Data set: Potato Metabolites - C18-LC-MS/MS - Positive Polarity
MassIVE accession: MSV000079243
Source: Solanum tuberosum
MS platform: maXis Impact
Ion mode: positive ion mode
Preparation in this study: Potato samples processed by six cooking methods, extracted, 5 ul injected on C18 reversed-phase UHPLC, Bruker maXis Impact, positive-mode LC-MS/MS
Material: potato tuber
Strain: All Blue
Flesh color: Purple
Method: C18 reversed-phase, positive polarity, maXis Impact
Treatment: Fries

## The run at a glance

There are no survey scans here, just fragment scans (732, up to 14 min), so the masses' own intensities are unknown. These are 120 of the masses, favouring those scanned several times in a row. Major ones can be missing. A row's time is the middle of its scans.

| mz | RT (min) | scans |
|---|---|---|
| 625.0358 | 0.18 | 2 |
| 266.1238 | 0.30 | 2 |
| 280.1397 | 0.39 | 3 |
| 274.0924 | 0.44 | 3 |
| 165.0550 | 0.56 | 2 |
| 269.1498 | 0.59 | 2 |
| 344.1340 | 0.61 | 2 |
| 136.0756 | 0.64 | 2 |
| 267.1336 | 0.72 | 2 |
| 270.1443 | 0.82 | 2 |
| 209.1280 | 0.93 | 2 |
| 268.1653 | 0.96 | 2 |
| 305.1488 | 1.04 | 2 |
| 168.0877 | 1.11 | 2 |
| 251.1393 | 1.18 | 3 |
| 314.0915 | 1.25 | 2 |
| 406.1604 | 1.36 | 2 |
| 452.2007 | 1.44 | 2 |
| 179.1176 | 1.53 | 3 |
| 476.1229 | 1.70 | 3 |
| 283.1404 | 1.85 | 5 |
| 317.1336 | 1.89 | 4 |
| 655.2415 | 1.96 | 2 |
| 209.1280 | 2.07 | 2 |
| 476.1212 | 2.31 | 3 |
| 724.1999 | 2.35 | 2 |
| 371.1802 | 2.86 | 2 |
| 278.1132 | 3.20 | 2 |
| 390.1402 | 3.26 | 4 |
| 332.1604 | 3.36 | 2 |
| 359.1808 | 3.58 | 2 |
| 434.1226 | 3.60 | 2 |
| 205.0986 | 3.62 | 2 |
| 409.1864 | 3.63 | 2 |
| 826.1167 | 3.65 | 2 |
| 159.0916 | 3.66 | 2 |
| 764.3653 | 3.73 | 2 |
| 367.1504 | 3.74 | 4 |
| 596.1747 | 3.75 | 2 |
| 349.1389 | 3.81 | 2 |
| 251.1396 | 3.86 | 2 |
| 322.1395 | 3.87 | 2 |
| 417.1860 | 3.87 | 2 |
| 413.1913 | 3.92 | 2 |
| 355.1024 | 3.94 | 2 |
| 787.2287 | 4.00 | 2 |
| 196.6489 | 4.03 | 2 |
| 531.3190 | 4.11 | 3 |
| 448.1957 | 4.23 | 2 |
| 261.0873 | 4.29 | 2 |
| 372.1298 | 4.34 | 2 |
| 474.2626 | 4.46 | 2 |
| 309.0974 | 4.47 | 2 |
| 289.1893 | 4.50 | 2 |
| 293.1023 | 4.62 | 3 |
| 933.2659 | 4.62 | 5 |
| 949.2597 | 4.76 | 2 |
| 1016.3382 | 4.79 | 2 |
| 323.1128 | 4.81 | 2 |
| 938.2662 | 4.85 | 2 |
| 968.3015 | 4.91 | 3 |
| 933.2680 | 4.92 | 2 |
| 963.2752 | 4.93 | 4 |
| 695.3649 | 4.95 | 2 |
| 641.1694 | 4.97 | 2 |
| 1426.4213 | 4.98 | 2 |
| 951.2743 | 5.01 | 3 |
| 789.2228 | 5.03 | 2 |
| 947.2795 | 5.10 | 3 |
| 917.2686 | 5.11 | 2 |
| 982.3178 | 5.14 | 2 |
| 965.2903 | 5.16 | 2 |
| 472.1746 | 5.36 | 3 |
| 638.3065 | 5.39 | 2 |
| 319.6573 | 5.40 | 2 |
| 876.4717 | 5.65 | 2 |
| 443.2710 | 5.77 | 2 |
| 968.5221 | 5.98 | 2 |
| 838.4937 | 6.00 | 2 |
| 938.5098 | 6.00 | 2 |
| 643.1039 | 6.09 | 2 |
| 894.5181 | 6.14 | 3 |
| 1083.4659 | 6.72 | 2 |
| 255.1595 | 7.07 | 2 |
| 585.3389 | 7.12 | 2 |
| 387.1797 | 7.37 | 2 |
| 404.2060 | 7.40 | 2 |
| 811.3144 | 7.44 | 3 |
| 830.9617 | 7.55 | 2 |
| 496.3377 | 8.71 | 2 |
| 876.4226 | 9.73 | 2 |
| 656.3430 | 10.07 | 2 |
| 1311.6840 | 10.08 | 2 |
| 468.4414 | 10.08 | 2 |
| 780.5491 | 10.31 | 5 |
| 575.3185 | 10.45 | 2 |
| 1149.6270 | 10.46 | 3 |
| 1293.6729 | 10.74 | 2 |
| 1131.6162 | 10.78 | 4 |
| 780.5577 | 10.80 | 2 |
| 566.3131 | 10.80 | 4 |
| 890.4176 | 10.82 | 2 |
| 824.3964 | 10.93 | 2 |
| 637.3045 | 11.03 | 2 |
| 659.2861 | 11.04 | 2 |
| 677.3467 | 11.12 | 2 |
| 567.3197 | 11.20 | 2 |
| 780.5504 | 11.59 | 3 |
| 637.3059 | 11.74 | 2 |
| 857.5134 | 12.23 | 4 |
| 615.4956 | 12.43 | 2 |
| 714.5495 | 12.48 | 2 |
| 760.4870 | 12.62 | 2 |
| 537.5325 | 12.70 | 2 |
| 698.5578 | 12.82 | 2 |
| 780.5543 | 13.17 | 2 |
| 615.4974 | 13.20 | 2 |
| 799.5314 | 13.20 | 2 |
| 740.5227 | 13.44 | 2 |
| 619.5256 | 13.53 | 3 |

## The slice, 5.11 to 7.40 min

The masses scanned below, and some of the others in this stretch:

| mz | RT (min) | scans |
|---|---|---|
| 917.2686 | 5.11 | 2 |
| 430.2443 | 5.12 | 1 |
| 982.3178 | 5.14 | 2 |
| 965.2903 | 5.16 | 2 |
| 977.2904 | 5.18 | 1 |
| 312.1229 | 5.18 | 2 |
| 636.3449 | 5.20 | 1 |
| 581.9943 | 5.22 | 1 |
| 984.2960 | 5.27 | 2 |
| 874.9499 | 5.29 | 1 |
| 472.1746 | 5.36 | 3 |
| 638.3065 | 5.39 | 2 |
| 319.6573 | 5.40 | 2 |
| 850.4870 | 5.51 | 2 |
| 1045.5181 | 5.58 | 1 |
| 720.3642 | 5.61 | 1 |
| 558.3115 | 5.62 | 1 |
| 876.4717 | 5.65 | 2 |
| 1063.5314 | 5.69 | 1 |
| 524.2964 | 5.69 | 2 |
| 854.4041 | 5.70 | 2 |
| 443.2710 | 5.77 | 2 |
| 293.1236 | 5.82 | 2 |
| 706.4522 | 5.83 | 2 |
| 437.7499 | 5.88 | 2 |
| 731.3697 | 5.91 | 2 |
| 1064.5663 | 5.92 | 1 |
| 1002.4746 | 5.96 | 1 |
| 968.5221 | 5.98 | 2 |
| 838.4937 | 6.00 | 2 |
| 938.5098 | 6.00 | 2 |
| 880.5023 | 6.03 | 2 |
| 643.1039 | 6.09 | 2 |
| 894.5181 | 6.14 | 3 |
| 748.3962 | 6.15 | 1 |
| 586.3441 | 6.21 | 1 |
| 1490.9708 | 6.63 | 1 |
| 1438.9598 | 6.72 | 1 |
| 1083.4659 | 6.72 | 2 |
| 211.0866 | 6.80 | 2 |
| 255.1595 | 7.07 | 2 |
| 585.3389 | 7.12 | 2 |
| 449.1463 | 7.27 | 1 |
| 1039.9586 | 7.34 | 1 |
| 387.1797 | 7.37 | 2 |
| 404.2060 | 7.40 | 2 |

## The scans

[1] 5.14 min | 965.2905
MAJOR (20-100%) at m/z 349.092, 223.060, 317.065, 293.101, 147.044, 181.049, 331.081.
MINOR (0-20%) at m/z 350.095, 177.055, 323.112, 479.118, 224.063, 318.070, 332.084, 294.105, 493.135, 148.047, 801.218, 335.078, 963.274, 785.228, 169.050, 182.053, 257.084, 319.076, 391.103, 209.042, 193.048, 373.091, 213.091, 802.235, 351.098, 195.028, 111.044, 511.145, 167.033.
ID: Ion C44H53O24+, likely [M+H]+ of C44H52O24; structure open. Confidence 0.87.
Fragment ions:
801.218 = C38H41O19+ loss of C6H12O5
785.228 = C38H41O18+ loss of C6H12O6
349.092 = C17H17O8+
335.078 = C16H15O8+
331.081 = C17H15O7+
323.112 = C16H19O7+
317.065 = C16H13O7+
293.101 = C15H17O6+
257.084 = C8H17O9+
223.060 = C11H11O5+
181.049 = C9H9O4+
177.055 = C10H9O3+
169.050 = C8H9O4+
147.044 = C9H7O2+

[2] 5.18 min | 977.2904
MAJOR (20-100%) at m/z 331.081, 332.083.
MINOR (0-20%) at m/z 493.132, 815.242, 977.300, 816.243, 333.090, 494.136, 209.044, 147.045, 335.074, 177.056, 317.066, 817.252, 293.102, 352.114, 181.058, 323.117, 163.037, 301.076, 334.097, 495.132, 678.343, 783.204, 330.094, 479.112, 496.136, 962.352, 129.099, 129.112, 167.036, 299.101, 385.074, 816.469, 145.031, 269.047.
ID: Tentatively COc1cc(C=CC(=O)OC2C(C)OC(OCC3OC(Oc4cc5c(OC6OC(CO)C(O)C(O)C6O)cc(O)cc5[o+]c4-c4cc(OC)c(O)c(OC)c4)C(O)C(O)C3O)C(O)C2O)ccc1O or a related isomer (C45H53O24, [M]+). Confidence 0.52.
Fragment ions:
977.300 = C45H53O24+ precursor
333.090 = C24H13O2+
331.081 = C17H15O7+
209.044 = C10H9O5+

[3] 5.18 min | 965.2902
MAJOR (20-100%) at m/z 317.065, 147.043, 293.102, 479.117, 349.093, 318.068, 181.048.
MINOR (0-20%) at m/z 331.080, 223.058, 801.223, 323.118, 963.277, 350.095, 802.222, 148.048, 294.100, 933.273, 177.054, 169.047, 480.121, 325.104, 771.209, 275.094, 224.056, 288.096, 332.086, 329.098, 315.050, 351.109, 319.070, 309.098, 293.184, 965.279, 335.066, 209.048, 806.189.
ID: Tentative composition C44H53O24+. Confidence 0.76.
Fragment ions:
933.273 = C43H49O23+ loss of CH4O
771.209 = C37H39O18+ loss of C7H14O6
349.093 = C17H17O8+
331.080 = C17H15O7+
325.104 = C19H17O5+
317.065 = C16H13O7+
293.102 = C15H17O6+
275.094 = C15H15O5+
223.058 = C11H11O5+
181.048 = C9H9O4+
177.054 = C10H9O3+
147.043 = C9H7O2+

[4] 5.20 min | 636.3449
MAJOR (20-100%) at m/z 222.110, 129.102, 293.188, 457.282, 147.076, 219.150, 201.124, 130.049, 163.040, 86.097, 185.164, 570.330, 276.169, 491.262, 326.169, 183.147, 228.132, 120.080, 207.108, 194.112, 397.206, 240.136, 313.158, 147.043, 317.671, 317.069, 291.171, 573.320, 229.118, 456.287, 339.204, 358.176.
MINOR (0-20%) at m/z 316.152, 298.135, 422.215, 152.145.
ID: Low-mass fragments fit 152.145 C10H18N+, 86.097 C5H12N+. Possible markers: 86.097 (leucine or isoleucine immonium). No formula scored well. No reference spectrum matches.

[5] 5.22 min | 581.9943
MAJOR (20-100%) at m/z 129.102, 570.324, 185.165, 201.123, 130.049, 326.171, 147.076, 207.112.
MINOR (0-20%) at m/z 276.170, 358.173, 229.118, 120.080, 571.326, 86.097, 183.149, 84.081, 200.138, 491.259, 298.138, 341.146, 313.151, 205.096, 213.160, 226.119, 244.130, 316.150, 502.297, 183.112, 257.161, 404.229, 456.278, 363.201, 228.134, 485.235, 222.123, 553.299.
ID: Low-mass fragments fit 86.097 C5H12N+, 84.081 C5H10N+. Possible markers: 86.097 (leucine or isoleucine immonium). No formula scored well. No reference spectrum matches.

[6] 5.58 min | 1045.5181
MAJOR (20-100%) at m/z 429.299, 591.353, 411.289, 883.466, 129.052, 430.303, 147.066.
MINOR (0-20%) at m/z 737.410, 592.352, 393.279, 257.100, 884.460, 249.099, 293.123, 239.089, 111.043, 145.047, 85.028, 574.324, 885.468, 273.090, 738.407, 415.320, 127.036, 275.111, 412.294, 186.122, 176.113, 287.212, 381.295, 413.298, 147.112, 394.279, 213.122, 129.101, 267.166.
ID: Composition C51H81O22+; not identified further. Confidence 1.00.
Fragment ions:
883.466 = C45H71O17+ loss of C6H10O5
429.299 = C27H41O4+
415.320 = C27H43O3+
411.289 = C27H39O3+
393.279 = C27H37O2+
381.295 = C23H41O4+
293.123 = C12H21O8+
275.111 = C12H19O7+
273.090 = C19H13O2+
257.100 = C12H17O6+
249.099 = C10H17O7+
239.089 = C12H15O5+
147.066 = C6H11O4+
111.043 = C6H7O2+
85.028 = C4H5O2+

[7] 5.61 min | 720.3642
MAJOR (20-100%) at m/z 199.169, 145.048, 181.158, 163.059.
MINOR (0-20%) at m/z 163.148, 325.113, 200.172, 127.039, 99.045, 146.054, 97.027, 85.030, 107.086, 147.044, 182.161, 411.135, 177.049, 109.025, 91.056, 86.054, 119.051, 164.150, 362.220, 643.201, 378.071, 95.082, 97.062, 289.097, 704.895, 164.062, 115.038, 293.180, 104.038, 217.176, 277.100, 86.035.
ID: Ion C30H58NO18+, likely [M+NH4]+ of C30H54O18; structure open. Confidence 0.95.
Fragment ions:
411.135 = C12H27O15+
362.220 = C17H32NO7+
325.113 = C12H21O10+
199.169 = C12H23O2+
181.158 = C12H21O+
163.148 = C12H19+
163.059 = C6H11O5+
147.044 = C9H7O2+
145.048 = C6H9O4+
127.039 = C6H7O3+
107.086 = C8H11+
99.045 = C5H7O2+
97.027 = C5H5O2+
85.030 = C4H5O2+

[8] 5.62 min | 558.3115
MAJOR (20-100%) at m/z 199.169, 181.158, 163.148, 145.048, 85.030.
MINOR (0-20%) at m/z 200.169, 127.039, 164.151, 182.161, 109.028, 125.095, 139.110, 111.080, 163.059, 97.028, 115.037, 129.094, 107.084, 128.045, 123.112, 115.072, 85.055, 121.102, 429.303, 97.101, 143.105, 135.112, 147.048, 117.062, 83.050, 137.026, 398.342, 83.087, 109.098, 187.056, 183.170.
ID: Ion C24H48NO13+, likely [M+NH4]+ of C24H44O13; structure open. Confidence 0.94.
Fragment ions:
199.169 = C12H23O2+
181.158 = C12H21O+
163.148 = C12H19+
163.059 = C6H11O5+
145.048 = C6H9O4+
127.039 = C6H7O3+
125.095 = C8H13O+
121.102 = C9H13+
111.080 = C7H11O+
109.028 = C6H5O2+
107.084 = C8H11+
97.028 = C5H5O2+
85.030 = C4H5O2+

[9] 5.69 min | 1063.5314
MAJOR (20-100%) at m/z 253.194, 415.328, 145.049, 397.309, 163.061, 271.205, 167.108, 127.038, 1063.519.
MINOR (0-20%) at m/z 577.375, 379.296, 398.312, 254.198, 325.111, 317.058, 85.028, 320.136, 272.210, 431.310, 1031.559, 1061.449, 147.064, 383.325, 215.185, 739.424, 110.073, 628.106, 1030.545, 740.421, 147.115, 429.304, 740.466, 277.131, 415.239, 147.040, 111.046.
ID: Composition C51H83O23+; not identified further. Confidence 0.97.
Fragment ions:
1063.519 = C51H83O23+ precursor
739.424 = C39H63O13+
429.304 = C27H41O4+
415.239 = C32H31+
397.309 = C27H41O2+
379.296 = C27H39O+
325.111 = C12H21O10+
271.205 = C19H27O+
253.194 = C19H25+
163.061 = C6H11O5+
147.115 = C11H15+
147.064 = C6H11O4+
145.049 = C6H9O4+
127.038 = C6H7O3+
85.028 = C4H5O2+

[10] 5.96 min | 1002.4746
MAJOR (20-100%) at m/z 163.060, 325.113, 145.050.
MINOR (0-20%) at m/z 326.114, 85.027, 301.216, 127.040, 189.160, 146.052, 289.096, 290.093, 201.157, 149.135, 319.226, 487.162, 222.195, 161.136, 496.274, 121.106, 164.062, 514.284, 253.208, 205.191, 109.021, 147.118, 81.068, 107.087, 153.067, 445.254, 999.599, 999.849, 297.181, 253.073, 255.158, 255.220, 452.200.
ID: Tentatively CC1(C(=O)OC2OC(CO)C(O)C(O)C2O)CCCC2(C)C3CCC4(OC5OC(CO)C(O)C(OC6OC(CO)C(O)C(O)C6O)C5OC5OC(CO)C(O)C(O)C5O)CC3(CCC12)CC4(C)O or a related isomer (C44H72O24, [M+NH4]+). Confidence 0.52.
Chance of each structure for C44H72O24 [M+NH4]+:
0.40 CC1(C(=O)OC2OC(CO)C(O)C(O)C2O)CCCC2(C)C3CCC4(OC5OC(CO)C(O)C(OC6OC(CO)C(O)C(O)C6O)C5OC5OC(CO)C(O)C(O)C5O)CC3(CCC12)CC4(C)O
0.03 CC1(C(=O)OC2OC(CO)C(O)C(O)C2OC2OC(CO)C(O)C(O)C2O)CCCC2(C)C3CCC4(OC5OC(CO)C(O)C(O)C5OC5OC(CO)C(O)C(O)C5O)CC3(CCC12)CC4(C)O (in silico)
0.57 other
Fragment ions:
496.274 = C22H42NO11+
325.113 = C12H21O10+
319.226 = C20H31O3+
301.216 = C20H29O2+
163.060 = C6H11O5+
147.118 = C11H15+
145.050 = C6H9O4+
127.040 = C6H7O3+
85.027 = C4H5O2+
81.068 = C6H9+

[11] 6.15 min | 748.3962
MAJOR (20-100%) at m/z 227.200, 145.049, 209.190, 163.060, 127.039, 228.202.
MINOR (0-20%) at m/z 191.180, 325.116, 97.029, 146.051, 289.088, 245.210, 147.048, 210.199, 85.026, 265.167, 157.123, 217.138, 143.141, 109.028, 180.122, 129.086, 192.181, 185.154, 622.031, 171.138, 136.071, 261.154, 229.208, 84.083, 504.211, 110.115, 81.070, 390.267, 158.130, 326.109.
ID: Ion C32H62NO18+, likely [M+NH4]+ of C32H58O18; structure open. Confidence 0.95.
Fragment ions:
245.210 = C14H29O3+
227.200 = C14H27O2+
209.190 = C14H25O+
191.180 = C14H23+
185.154 = C11H21O2+
180.122 = C7H18NO4+
163.060 = C6H11O5+
157.123 = C9H17O2+
145.049 = C6H9O4+
127.039 = C6H7O3+
109.028 = C6H5O2+
97.029 = C5H5O2+

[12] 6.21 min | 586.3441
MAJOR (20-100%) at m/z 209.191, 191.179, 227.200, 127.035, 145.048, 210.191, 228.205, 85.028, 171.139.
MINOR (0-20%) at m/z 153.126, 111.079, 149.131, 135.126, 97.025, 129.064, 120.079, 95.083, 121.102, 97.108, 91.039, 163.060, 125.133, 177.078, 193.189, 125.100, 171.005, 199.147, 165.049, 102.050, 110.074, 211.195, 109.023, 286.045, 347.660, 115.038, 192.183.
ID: Ion C26H52NO13+, likely [M+NH4]+ of C26H48O13; structure open. Confidence 0.94.
Fragment ions:
227.200 = C14H27O2+
209.191 = C14H25O+
199.147 = C15H19+
191.179 = C14H23+
171.139 = C10H19O2+
163.060 = C6H11O5+
153.126 = C10H17O+
149.131 = C11H17+
145.048 = C6H9O4+
125.133 = C9H17+
121.102 = C9H13+
115.038 = C5H7O3+
111.079 = C7H11O+
91.039 = C3H7O3+
85.028 = C4H5O2+

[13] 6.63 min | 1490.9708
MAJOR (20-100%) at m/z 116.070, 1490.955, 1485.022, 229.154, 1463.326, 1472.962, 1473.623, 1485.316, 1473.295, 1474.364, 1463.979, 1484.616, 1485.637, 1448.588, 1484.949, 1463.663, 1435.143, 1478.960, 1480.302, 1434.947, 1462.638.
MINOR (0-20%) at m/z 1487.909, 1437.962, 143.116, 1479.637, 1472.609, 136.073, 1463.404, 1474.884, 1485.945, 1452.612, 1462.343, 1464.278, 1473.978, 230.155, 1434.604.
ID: Precursor loses H2O to 1472.962. Low-mass fragments fit 116.070 C5H10NO2+. No formula scored well. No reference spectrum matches.

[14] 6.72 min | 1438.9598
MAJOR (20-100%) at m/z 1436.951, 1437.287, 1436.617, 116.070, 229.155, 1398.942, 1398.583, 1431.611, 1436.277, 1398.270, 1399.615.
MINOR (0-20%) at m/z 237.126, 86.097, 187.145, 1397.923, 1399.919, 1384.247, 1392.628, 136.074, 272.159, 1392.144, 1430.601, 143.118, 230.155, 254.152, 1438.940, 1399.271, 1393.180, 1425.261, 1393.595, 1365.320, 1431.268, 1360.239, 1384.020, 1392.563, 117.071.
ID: Low-mass fragments fit 116.070 C5H10NO2+, 86.097 C5H12N+. Possible markers: 86.097 (leucine or isoleucine immonium). No formula scored well. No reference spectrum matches.

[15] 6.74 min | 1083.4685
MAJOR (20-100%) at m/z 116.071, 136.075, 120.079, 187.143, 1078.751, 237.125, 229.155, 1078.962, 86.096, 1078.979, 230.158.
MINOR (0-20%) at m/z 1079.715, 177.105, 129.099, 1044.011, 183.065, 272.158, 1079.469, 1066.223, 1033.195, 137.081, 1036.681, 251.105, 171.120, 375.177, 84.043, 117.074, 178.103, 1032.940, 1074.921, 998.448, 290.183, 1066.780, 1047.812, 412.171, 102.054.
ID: Low-mass fragments fit 116.071 C5H10NO2+, 102.054 C4H8NO2+, 86.096 C5H12N+. Possible markers: 86.096 (leucine or isoleucine immonium). No formula scored well. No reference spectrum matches.

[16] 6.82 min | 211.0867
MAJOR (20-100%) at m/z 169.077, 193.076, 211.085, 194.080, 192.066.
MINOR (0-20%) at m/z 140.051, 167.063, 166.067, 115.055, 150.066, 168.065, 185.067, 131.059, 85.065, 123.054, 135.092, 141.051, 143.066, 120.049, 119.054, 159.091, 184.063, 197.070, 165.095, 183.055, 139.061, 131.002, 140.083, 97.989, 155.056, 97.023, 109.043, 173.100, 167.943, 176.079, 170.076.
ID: Likely 1-acetyl beta carboline, CC(=O)c1nccc2c1[nH]c1ccccc12 (C13H10N2O, [M+H]+). Confidence 0.88.
Chance of each structure for C13H10N2O [M+H]+:
0.88 1-acetyl beta carboline, CC(=O)c1nccc2c1[nH]c1ccccc12
0.12 other
Fragment ions:
211.085 = C13H11N2O+ precursor
197.070 = C12H9N2O+ loss of CH2
193.076 = C13H9N2+ loss of H2O
183.055 = C11H7N2O+ loss of C2H4
169.077 = C11H9N2+ loss of C2H2O
140.051 = C10H6N+ loss of C3H5NO
131.059 = C8H7N2+ loss of C5H4O
123.054 = C6H7N2O+ loss of C7H4
115.055 = C9H7+ loss of C4H4N2O

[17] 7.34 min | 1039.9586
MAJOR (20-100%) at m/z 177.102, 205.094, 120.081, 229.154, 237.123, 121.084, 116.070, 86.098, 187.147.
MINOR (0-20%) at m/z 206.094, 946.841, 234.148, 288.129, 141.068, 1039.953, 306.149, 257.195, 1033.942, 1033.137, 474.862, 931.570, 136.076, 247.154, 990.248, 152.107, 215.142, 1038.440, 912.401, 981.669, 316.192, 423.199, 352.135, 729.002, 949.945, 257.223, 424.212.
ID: Low-mass fragments fit 120.081 C8H10N+, 116.070 C5H10NO2+, 86.098 C5H12N+. Possible markers: 120.081 (phenylalanine immonium), 86.098 (leucine or isoleucine immonium). No formula scored well. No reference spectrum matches.

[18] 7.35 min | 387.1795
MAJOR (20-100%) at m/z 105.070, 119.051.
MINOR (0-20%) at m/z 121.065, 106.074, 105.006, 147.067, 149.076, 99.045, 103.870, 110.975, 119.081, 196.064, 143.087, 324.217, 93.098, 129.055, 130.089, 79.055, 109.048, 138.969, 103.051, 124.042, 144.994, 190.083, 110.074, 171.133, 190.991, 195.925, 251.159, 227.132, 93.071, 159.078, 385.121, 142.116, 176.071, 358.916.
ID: Ion C22H27O6+, likely [M+H]+ of C22H26O6; structure open. Confidence 0.83.
Chance of each structure for C22H26O6 [M+H]+:
0.41 Cc1ccc(C2OC3COC(c4ccc(C)cc4)OC3C(C(O)CO)O2)cc1
0.08 Cc1cccc(C2OC3COC(c4cccc(C)c4)OC3C(C(O)CO)O2)c1
0.06 Cc1ccc(C2OC3COC(c4ccccc4C)OC3C(C(O)CO)O2)cc1
0.03 Cc1ccccc1C1OC2COC(c3ccccc3C)OC2C(C(O)CO)O1
0.42 other
Fragment ions:
129.055 = C6H9O3+
121.065 = C8H9O+
105.070 = C8H9+
99.045 = C5H7O2+
93.071 = C7H9+
79.055 = C6H7+

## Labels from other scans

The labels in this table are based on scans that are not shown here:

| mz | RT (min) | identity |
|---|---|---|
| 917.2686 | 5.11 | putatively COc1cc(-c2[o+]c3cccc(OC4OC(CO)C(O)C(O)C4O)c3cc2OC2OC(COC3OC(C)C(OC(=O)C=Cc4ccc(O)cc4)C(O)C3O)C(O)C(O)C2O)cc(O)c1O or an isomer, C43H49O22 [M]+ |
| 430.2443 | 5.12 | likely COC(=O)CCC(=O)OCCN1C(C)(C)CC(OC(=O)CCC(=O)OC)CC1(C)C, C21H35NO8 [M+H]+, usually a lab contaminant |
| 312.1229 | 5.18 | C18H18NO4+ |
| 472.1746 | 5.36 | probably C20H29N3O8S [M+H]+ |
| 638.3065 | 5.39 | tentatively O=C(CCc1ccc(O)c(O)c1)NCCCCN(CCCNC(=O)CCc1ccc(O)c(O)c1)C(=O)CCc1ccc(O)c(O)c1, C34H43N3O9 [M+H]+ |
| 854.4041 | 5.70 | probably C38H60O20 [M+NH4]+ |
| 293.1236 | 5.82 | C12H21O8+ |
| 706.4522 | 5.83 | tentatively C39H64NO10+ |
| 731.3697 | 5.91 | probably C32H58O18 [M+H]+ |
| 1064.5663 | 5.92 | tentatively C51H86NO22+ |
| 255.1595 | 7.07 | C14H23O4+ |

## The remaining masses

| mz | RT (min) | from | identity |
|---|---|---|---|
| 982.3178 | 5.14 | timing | probably [M+NH4]+ of the molecule that gives 965.2903 (C44H52O24) |
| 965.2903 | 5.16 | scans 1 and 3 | probably C44H52O24 [M+H]+ |
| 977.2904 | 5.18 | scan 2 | tentatively COc1cc(C=CC(=O)OC2C(C)OC(OCC3OC(Oc4cc5c(OC6OC(CO)C(O)C(O)C6O)cc(O)cc5[o+]c4-c4cc(OC)c(O)c(OC)c4)C(O)C(O)C3O)C(O)C2O)ccc1O or an isomer, C45H53O24 [M]+ |
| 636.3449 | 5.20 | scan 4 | not assigned |
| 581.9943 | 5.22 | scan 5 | not assigned |
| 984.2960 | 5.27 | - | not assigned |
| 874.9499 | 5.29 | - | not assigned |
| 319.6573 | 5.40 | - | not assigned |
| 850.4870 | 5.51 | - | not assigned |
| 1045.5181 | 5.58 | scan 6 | C51H81O22+ |
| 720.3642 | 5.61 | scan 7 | probably C30H54O18 [M+NH4]+ |
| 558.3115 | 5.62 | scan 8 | probably C24H44O13 [M+NH4]+ |
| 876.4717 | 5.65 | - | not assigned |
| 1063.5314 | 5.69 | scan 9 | C51H83O23+ |
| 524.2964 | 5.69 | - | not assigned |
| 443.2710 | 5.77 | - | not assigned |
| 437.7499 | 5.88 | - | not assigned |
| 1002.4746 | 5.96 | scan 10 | tentatively CC1(C(=O)OC2OC(CO)C(O)C(O)C2O)CCCC2(C)C3CCC4(OC5OC(CO)C(O)C(OC6OC(CO)C(O)C(O)C6O)C5OC5OC(CO)C(O)C(O)C5O)CC3(CCC12)CC4(C)O or an isomer, C44H72O24 [M+NH4]+ |
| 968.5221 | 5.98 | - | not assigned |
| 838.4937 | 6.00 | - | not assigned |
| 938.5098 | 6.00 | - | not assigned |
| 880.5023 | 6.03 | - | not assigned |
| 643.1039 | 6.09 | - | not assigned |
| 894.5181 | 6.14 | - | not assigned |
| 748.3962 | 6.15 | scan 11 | probably C32H58O18 [M+NH4]+ |
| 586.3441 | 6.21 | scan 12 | probably C26H48O13 [M+NH4]+ |
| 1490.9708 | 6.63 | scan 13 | not assigned |
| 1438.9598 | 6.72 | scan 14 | not assigned |
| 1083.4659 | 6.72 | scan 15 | not assigned |
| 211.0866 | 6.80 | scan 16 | likely 1-acetyl beta carboline, C13H10N2O [M+H]+ |
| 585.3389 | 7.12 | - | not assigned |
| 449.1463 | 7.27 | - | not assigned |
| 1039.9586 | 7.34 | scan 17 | not assigned |
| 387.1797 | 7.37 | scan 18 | probably C22H26O6 [M+H]+ |
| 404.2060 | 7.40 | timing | probably [M+NH4]+ of the molecule that gives 387.1797 (C22H26O6) |

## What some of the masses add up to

- At 5.16 min, 2 masses probably come from one molecule, C44H52O24: 965.2903 [M+H]+ and 982.3178 [M+NH4]+.
- At 7.37 min, 2 masses probably come from one molecule, C22H26O6: 387.1797 [M+H]+ and 404.2060 [M+NH4]+.